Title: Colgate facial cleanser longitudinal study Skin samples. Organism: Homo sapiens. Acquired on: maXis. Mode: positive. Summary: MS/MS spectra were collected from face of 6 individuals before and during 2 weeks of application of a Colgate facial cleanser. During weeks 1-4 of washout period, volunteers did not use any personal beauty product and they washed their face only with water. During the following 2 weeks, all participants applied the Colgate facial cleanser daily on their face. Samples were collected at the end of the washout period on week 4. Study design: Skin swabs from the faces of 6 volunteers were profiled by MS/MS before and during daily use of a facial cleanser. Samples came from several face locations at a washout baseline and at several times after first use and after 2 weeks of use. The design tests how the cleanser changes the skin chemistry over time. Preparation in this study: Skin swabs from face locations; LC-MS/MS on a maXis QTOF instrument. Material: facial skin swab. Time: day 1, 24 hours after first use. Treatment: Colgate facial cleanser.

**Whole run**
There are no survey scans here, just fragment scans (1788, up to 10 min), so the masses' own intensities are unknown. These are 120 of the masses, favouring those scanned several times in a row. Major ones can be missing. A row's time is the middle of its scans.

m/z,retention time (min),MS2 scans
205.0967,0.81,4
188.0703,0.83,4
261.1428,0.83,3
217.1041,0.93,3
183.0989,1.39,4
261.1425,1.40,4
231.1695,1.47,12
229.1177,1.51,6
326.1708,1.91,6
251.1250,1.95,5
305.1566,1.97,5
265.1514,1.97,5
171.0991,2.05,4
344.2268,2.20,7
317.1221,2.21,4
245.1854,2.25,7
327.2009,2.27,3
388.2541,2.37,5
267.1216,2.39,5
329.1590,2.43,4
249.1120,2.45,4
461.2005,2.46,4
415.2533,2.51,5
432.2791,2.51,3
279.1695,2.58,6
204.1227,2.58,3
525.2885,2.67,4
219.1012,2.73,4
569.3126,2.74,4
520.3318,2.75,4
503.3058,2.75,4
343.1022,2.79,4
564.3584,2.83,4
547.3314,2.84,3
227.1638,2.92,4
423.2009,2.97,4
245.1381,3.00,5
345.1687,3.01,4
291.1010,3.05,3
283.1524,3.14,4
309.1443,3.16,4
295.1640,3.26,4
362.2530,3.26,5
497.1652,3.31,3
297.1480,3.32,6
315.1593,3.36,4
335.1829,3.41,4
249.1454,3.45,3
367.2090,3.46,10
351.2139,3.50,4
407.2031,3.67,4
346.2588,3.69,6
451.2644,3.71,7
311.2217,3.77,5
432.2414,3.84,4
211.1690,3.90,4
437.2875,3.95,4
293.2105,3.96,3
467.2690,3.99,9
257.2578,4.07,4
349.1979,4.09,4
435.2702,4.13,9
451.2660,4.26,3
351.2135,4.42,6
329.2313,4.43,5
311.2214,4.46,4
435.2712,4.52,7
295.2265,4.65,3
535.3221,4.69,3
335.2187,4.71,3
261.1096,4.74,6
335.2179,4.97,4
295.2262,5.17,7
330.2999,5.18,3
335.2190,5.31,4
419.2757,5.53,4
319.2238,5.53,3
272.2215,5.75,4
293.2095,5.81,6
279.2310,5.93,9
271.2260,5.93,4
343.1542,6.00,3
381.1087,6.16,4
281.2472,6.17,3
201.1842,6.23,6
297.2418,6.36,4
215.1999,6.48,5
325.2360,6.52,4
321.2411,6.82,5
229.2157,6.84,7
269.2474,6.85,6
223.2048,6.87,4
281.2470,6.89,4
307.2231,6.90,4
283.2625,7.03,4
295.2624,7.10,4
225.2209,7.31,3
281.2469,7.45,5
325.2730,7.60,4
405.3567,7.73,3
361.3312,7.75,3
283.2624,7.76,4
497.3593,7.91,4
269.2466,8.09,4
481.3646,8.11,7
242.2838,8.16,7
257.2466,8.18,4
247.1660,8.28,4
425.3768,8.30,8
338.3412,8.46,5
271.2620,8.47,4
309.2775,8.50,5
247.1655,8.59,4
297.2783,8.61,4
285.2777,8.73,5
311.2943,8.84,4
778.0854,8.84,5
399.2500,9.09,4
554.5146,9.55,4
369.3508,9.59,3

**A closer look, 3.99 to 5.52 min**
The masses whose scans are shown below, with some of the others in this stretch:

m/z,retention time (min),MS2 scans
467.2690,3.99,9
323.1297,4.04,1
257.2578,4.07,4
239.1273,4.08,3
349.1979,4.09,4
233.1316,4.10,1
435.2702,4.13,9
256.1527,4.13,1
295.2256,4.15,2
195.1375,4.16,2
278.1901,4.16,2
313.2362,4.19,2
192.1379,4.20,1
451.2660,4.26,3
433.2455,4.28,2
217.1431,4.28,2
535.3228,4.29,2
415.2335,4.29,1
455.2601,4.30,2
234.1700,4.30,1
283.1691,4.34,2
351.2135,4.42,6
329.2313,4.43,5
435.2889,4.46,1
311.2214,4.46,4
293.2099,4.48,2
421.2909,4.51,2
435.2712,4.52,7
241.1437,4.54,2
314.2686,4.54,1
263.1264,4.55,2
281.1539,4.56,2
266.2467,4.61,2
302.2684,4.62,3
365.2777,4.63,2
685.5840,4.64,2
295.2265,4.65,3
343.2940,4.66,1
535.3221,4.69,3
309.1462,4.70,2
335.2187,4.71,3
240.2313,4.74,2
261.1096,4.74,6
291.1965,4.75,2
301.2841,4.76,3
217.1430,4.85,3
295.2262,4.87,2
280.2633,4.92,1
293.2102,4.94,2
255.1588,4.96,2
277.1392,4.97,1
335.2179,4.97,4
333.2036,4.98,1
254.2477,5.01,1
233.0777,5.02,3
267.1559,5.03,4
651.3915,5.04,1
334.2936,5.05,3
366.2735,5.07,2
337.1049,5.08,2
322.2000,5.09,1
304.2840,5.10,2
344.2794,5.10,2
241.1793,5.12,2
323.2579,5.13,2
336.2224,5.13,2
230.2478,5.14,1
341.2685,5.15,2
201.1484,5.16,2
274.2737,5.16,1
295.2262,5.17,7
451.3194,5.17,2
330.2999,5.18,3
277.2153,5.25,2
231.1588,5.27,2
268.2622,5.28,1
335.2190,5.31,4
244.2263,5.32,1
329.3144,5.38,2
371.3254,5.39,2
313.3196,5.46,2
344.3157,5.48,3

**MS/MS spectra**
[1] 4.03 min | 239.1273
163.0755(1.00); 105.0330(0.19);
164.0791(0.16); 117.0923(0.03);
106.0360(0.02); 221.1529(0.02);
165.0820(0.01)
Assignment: Likely formula C13H18O4 ([M+H]+, ion C13H19O4+). Class: Benzene and substituted derivatives.
Fragment ions:
- 105.0330 = C7H5O+
- 163.0755 = C10H11O2+ loss of C3H8O2

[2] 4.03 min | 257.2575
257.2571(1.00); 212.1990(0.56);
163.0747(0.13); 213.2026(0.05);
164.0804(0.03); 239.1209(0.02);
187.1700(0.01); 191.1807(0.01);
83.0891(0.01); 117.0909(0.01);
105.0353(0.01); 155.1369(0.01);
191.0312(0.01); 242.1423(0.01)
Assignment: [M+H]+ of C15H32N2O; best candidate, uncertain: N-[3-(dimethylamino)propyl]decanamide, CCCCCCCCCC(=O)NCCCN(C)C.
Fragment ions:
- 212.1990 = C13H26NO+ loss of C2H7N
- 257.2571 = C15H33N2O+ (precursor)
Structure candidates for C15H32N2O [M+H]+, most likely first:
- N-[3-(dimethylamino)propyl]decanamide, CCCCCCCCCC(=O)NCCCN(C)C: 0.70
- other: 0.30

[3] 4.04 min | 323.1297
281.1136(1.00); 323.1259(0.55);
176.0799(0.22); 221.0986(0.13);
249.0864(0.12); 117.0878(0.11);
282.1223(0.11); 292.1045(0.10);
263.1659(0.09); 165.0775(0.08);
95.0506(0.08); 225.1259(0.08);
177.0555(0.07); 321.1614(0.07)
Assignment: Tentative composition C20H19O4+. A better scan would help confirm this. Much of the strong signal is not assigned to this ion.

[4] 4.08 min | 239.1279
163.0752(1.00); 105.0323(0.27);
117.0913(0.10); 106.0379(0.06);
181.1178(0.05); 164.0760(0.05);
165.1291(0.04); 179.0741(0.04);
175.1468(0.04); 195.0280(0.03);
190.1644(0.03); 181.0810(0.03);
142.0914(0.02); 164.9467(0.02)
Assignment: Likely formula C13H18O4 ([M+H]+, ion C13H19O4+).
Fragment ions:
- 105.0323 = C7H5O+
- 117.0913 = C6H13O2+
- 163.0752 = C10H11O2+ loss of C3H8O2

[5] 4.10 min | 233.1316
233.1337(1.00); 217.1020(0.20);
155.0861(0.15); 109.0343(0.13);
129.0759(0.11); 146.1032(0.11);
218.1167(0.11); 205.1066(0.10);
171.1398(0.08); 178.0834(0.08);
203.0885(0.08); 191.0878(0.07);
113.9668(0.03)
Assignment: Ion formula C18H17+; adduct and structure open. A better scan would help confirm this.

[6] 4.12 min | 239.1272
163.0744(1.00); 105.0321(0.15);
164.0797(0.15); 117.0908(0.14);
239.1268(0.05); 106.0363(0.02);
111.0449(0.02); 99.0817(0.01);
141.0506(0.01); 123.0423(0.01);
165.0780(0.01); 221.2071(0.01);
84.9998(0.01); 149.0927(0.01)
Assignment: Likely formula C13H18O4 ([M+H]+, ion C13H19O4+).
Fragment ions:
- 105.0321 = C7H5O+
- 117.0908 = C6H13O2+
- 163.0744 = C10H11O2+ loss of C3H8O2
- 239.1268 = C13H19O4+ (precursor)

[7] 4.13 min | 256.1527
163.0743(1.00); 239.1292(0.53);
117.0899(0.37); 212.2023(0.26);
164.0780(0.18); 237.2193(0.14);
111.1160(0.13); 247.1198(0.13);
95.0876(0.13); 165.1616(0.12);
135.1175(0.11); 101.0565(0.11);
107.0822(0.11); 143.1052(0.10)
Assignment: Appears at about the same time as scan 1, and the two masses fit one molecule, C13H18O4, as [M+H]+ there and [M+NH4]+ here. The ion is then C13H22NO4+.

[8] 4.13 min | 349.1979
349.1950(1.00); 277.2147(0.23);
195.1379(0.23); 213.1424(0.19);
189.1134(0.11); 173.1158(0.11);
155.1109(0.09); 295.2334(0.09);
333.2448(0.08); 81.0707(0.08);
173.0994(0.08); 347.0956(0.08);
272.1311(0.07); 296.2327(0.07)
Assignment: By mass alone: 81.0707 C6H9+. No formula scored well. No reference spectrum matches.

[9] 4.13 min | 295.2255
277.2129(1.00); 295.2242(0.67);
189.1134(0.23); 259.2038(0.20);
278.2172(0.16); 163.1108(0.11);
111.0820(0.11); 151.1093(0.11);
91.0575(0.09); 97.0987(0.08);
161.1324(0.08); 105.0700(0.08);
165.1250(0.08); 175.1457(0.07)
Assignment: Likely formula C18H30O3 ([M+H]+, ion C18H31O3+).
Fragment ions:
- 105.0700 = C8H9+
- 161.1324 = C12H17+
- 163.1108 = C11H15O+
- 259.2038 = C18H27O+ loss of 2 H2O
- 277.2129 = C18H29O2+ loss of H2O
- 295.2242 = C18H31O3+ (precursor)

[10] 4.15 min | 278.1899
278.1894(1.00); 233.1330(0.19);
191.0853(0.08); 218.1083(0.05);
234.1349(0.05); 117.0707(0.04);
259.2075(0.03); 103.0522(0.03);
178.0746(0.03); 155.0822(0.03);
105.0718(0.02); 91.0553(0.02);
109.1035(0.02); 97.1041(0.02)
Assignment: Ion formula C20H24N+; adduct and structure open.
Fragment ions:
- 117.0707 = C9H9+
- 191.0853 = C15H11+ loss of C5H13N
- 233.1330 = C18H17+ loss of C2H7N
- 278.1894 = C20H24N+ (precursor)

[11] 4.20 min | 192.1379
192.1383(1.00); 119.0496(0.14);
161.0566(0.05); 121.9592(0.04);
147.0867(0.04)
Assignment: Ion formula C12H18NO+; adduct and structure open.
Fragment ions:
- 119.0496 = C8H7O+ loss of C4H11N
- 192.1383 = C12H18NO+ (precursor)

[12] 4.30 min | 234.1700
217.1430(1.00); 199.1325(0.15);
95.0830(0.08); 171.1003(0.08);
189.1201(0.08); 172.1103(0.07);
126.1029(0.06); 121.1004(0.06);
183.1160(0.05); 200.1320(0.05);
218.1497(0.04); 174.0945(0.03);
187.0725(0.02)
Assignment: Likely formula C11H20O4 ([M+NH4]+, ion C11H24NO4+).
Fragment ions:
- 121.1004 = C9H13+
- 171.1003 = C9H15O3+
- 199.1325 = C11H19O3+ loss of H2O + NH3
- 217.1430 = C11H21O4+ loss of NH3

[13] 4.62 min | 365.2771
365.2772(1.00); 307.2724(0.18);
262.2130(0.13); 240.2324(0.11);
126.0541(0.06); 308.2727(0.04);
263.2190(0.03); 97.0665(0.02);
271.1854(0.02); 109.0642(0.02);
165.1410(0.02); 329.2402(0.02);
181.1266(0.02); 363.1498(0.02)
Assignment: Tentatively Lauramidopropyl betaine, CCCCCCCCCCCC(=O)NCCC[N+](C)(C)CC(=O)[O-] or a related isomer (C19H38N2O3, [M+Na]+).
Fragment ions:
- 109.0642 = C7H9O+
- 126.0541 = C6H8NO2+
- 240.2324 = C15H30NO+
- 262.2130 = C15H29NNaO+
- 365.2772 = C19H38N2NaO3+ (precursor)

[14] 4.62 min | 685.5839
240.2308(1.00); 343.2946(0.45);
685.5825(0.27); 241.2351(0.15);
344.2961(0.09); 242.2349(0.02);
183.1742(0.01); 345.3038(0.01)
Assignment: Elutes with scan 13, and together they fit one molecule, C19H38N2O3, as [M+Na]+ there and [2M+H]+ here. That would make the ion C38H77N4O6+.
Fragment ions:
- 240.2308 = C15H30NO+
- 343.2946 = C19H39N2O3+
- 685.5825 = C38H77N4O6+ (precursor)

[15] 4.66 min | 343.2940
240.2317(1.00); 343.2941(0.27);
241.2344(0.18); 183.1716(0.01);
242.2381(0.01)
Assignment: Comes out with scan 13, and the two masses fit one molecule, C19H38N2O3, as [M+Na]+ there and [M+H]+ here. That would make the ion C19H39N2O3+.
Fragment ions:
- 240.2317 = C15H30NO+
- 343.2941 = C19H39N2O3+ (precursor)

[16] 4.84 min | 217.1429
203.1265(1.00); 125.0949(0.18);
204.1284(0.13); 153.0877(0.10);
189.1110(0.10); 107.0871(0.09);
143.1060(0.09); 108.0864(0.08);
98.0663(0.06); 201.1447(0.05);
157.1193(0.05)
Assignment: Likely formula C11H20O4 ([M+H]+, ion C11H21O4+).
Fragment ions:
- 125.0949 = C8H13O+ loss of C3H8O3
- 143.1060 = C8H15O2+ loss of C3H6O2
- 189.1110 = C9H17O4+ loss of C2H4
- 203.1265 = C10H19O4+ loss of CH2
Structure candidates for C11H20O4 [M+H]+, most likely first:
- Dimethyl azelate, COC(=O)CCCCCCCC(=O)OC: 0.41
- Undecanedioic acid, O=C(O)CCCCCCCCCC(=O)O: 0.06
- 10-Methoxy-10-oxodecanoic acid, COC(=O)CCCCCCCCC(=O)O: 0.04
- other: 0.49

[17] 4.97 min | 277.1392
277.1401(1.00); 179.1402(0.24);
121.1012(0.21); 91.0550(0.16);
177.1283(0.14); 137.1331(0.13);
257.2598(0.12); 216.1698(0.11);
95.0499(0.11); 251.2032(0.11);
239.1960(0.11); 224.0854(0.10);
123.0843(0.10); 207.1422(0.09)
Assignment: Tentative composition C14H22NaO4+. A better scan would help confirm this.

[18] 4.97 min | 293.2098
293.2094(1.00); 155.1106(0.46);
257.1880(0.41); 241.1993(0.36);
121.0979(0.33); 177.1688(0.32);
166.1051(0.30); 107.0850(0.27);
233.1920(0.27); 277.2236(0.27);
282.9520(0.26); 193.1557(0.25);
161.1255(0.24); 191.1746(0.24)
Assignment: Tentative composition C18H29O3+. Much of the strong signal is not assigned to this ion.

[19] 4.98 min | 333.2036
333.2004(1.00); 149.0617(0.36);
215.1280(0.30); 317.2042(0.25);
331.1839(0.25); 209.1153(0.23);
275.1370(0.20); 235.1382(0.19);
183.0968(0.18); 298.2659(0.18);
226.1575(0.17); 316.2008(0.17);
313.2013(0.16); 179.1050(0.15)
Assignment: Tentative composition C18H30NaO4+. This ion alone may not settle the call. Much of the strong signal is not assigned to this ion.

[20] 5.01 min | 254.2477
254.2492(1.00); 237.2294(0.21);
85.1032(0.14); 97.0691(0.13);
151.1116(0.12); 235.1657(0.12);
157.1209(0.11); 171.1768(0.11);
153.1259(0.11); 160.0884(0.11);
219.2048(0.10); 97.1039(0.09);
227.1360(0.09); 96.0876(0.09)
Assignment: Tentative composition C16H32NO+. A better scan would help confirm this.

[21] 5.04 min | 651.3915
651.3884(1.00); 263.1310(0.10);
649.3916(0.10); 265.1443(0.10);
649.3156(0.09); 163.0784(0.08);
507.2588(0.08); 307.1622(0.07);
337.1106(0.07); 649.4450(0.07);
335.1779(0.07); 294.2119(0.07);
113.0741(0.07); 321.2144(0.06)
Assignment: Ion formula C30H60NaO13+; adduct and structure open. This ion alone may not settle the call.

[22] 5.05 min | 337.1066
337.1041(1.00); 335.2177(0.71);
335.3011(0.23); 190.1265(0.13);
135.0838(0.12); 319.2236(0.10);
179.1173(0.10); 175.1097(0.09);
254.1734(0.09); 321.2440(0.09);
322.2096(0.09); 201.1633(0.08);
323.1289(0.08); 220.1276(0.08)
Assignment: Tentative composition C18H18NaO5+. This ion alone may not settle the call.

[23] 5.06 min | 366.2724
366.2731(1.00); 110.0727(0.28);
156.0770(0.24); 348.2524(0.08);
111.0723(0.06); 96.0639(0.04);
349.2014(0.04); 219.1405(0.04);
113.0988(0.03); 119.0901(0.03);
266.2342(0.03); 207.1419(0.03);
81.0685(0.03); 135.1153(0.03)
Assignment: Tentative composition C20H36N3O3+.
Fragment ions:
- 81.0685 = C6H9+
- 135.1153 = C10H15+
- 156.0770 = C6H10N3O2+
- 366.2731 = C20H36N3O3+ (precursor)
Structure candidates for C20H35N3O3 [M+H]+, most likely first:
- His-C14:0, CCCCCCCCCCCCCC(=O)NC(Cc1ncc[nH]1)C(=O)O: 0.15
- C14:0 N-Acyl Histidine, CCCCCCCCCCCCCC(=O)NC(Cc1cnc[nH]1)C(=O)O: 0.13
- other: 0.72

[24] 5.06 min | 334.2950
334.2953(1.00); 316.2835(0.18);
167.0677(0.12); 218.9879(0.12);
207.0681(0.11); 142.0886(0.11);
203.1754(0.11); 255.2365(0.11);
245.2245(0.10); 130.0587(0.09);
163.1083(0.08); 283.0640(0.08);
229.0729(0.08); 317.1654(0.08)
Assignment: Tentative composition C18H40NO4+. A better scan would help confirm this.

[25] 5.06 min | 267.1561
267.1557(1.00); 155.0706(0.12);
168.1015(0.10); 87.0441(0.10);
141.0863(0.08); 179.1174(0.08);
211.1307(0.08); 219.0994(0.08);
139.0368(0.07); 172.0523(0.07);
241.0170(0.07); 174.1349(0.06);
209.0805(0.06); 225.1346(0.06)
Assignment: Tentative composition C15H23O4+. A better scan would help confirm this.

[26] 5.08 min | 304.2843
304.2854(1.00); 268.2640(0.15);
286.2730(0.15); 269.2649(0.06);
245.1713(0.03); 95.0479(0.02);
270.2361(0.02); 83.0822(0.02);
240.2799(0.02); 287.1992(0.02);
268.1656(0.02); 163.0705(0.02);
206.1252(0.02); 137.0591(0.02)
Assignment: Likely formula C17H37NO3 ([M+H]+, ion C17H38NO3+).
Fragment ions:
- 95.0479 = C6H7O+
- 268.2640 = C17H34NO+ loss of 2 H2O
- 286.2730 = C17H36NO2+ loss of H2O
- 304.2854 = C17H38NO3+ (precursor)

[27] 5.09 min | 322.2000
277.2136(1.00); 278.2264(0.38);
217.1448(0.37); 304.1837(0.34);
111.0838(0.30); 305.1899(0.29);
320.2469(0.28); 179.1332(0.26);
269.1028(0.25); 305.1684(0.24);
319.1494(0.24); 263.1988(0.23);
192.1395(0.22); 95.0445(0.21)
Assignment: Tentative composition C18H28NO4+. Much of the strong signal is not assigned to this ion.

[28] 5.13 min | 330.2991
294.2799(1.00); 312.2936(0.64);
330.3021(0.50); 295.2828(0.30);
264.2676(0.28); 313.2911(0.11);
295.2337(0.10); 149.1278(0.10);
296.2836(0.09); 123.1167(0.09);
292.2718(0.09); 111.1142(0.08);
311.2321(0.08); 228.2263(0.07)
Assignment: Likely formula C19H39NO3 ([M+H]+, ion C19H40NO3+).
Fragment ions:
- 123.1167 = C9H15+
- 264.2676 = C18H34N+
- 294.2799 = C19H36NO+ loss of 2 H2O
- 330.3021 = C19H40NO3+ (precursor)

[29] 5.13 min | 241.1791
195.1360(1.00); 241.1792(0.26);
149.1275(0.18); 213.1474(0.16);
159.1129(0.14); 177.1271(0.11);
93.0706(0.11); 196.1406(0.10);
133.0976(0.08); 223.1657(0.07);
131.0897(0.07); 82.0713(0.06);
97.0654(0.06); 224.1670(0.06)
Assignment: Likely formula C14H24O3 ([M+H]+, ion C14H25O3+). A better scan would help confirm this.
Fragment ions:
- 93.0706 = C7H9+
- 97.0654 = C6H9O+
- 177.1271 = C12H17O+
- 195.1360 = C12H19O2+ loss of C2H6O
- 213.1474 = C12H21O3+ loss of C2H4
- 241.1792 = C14H25O3+ (precursor)

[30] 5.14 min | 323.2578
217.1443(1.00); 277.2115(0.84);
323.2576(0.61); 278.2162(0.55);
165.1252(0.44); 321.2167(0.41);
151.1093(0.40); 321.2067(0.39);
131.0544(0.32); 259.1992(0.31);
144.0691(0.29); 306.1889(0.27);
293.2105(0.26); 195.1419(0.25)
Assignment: Tentative composition C20H35O3+. Much of the strong signal is not assigned to this ion.

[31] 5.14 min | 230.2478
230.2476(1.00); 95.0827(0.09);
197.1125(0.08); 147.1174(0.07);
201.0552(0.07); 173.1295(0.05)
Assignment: Tentative composition C14H32NO+.

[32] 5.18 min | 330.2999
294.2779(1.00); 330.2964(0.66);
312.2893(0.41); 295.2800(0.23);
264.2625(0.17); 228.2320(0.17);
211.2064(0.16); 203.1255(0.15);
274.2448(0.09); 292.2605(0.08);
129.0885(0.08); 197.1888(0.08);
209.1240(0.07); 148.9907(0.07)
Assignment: Ion formula C19H40NO3+; adduct and structure open.
Fragment ions:
- 197.1888 = C13H25O+
- 211.2064 = C14H27O+
- 228.2320 = C14H30NO+
- 294.2779 = C19H36NO+ loss of 2 H2O
- 312.2893 = C19H38NO2+ loss of H2O
- 330.2964 = C19H40NO3+ (precursor)

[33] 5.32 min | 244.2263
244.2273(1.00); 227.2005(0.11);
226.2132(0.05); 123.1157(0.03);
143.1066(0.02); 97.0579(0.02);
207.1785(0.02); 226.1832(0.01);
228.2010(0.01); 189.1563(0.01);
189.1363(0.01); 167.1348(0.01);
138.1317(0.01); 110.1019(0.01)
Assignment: Ion formula C14H30NO2+; adduct and structure open.
Fragment ions:
- 123.1157 = C9H15+
- 143.1066 = C8H15O2+
- 227.2005 = C14H27O2+ loss of NH3
- 244.2273 = C14H30NO2+ (precursor)

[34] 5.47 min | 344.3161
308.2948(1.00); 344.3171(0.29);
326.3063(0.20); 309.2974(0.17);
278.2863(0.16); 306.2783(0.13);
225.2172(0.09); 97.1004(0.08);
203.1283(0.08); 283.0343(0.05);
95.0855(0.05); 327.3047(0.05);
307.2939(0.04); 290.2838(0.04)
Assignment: Likely formula C20H41NO3 ([M+H]+, ion C20H42NO3+).
Fragment ions:
- 95.0855 = C7H11+
- 97.1004 = C7H13+
- 308.2948 = C20H38NO+ loss of 2 H2O
- 326.3063 = C20H40NO2+ loss of H2O
- 344.3171 = C20H42NO3+ (precursor)

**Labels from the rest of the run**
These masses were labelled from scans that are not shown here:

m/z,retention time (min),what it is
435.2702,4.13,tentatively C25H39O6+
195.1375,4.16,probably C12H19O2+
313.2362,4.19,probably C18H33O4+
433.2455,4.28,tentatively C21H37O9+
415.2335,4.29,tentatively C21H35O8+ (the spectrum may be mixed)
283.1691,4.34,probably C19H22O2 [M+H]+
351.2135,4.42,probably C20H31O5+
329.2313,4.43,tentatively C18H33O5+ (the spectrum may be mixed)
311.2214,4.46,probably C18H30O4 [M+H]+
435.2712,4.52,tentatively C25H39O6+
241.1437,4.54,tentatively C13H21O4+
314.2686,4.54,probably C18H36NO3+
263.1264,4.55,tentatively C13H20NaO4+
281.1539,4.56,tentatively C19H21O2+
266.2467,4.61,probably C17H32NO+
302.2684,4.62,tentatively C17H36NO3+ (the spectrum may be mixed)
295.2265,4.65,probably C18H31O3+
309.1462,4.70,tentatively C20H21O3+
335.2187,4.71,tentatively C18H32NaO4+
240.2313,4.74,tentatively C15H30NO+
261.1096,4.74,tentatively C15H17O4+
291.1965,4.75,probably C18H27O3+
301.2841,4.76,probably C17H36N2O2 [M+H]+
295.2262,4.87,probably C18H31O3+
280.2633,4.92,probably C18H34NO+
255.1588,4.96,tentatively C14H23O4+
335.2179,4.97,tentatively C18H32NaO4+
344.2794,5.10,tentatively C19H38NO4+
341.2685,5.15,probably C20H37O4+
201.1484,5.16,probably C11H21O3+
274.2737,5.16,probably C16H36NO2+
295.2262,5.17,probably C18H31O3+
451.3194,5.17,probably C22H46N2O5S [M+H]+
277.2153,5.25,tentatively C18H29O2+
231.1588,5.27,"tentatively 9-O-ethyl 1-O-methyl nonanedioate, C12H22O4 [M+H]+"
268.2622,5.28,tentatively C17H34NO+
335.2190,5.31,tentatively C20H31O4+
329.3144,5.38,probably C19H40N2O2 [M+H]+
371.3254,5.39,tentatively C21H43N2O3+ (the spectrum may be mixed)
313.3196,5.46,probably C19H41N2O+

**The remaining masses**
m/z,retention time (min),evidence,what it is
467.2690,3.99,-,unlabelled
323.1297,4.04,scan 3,tentatively C20H19O4+ (the spectrum may be mixed)
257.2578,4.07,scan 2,"tentatively N-[3-(dimethylamino)propyl]decanamide, C15H32N2O [M+H]+, usually a lab contaminant"
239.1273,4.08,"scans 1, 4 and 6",probably C13H18O4 [M+H]+
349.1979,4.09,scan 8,unlabelled
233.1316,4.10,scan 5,probably C18H17+
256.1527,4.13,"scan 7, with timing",probably [M+NH4]+ of the molecule that gives 239.1273 (C13H18O4)
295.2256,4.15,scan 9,probably C18H30O3 [M+H]+
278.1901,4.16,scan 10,C20H24N+
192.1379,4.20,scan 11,C12H18NO+
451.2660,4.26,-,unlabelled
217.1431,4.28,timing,probably [M+H]+ of the molecule that gives 234.1700 (C11H20O4)
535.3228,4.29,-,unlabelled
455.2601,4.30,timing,probably [2M+Na]+ of the molecule that gives 234.1700 (C11H20O4)
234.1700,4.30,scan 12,probably C11H20O4 [M+NH4]+
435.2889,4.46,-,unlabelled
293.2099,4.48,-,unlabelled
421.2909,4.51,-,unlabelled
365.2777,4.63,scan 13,"tentatively Lauramidopropyl betaine or an isomer, C19H38N2O3 [M+Na]+, usually a lab contaminant"
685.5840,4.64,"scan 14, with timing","probably [2M+H]+ of the molecule that gives 365.2777 (tentatively Lauramidopropyl betaine or an isomer), usually a lab contaminant"
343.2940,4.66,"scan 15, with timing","probably [M+H]+ of the molecule that gives 365.2777 (tentatively Lauramidopropyl betaine or an isomer), usually a lab contaminant"
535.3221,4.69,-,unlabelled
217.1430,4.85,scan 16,probably C11H20O4 [M+H]+
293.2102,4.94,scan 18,tentatively C18H29O3+ (the spectrum may be mixed)
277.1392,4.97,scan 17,tentatively C14H22NaO4+
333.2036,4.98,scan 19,tentatively C18H30NaO4+ (the spectrum may be mixed)
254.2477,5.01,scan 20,tentatively C16H32NO+
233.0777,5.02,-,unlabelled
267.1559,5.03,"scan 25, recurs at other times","tentatively C15H23O4+ (perhaps background, or a peak's tail)"
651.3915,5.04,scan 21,probably C30H60NaO13+
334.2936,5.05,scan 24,tentatively C18H40NO4+
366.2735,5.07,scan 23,tentatively C20H36N3O3+
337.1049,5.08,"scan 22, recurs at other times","tentatively C18H18NaO5+ (perhaps background, or a peak's tail)"
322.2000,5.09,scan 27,tentatively C18H28NO4+ (the spectrum may be mixed)
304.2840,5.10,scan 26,probably C17H37NO3 [M+H]+
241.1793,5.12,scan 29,probably C14H24O3 [M+H]+
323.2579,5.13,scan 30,tentatively C20H35O3+ (the spectrum may be mixed)
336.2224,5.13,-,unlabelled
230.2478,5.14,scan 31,tentatively C14H32NO+
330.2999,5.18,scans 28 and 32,probably C19H39NO3 [M+H]+
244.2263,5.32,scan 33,C14H30NO2+
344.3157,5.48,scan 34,probably C20H41NO3 [M+H]+

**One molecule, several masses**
- At 4.08 min, 2 masses probably come from one molecule, C13H18O4: 239.1273 [M+H]+ and 256.1527 [M+NH4]+.
- At 4.30 min, 3 masses probably come from one molecule, C11H20O4: 234.1700 [M+NH4]+, 217.1431 [M+H]+ and 455.2601 [2M+Na]+.
- At 4.63 min, 3 masses probably come from one molecule, tentatively Lauramidopropyl betaine or an isomer (C19H38N2O3), usually a lab contaminant: 365.2777 [M+Na]+, 343.2940 [M+H]+ and 685.5840 [2M+H]+.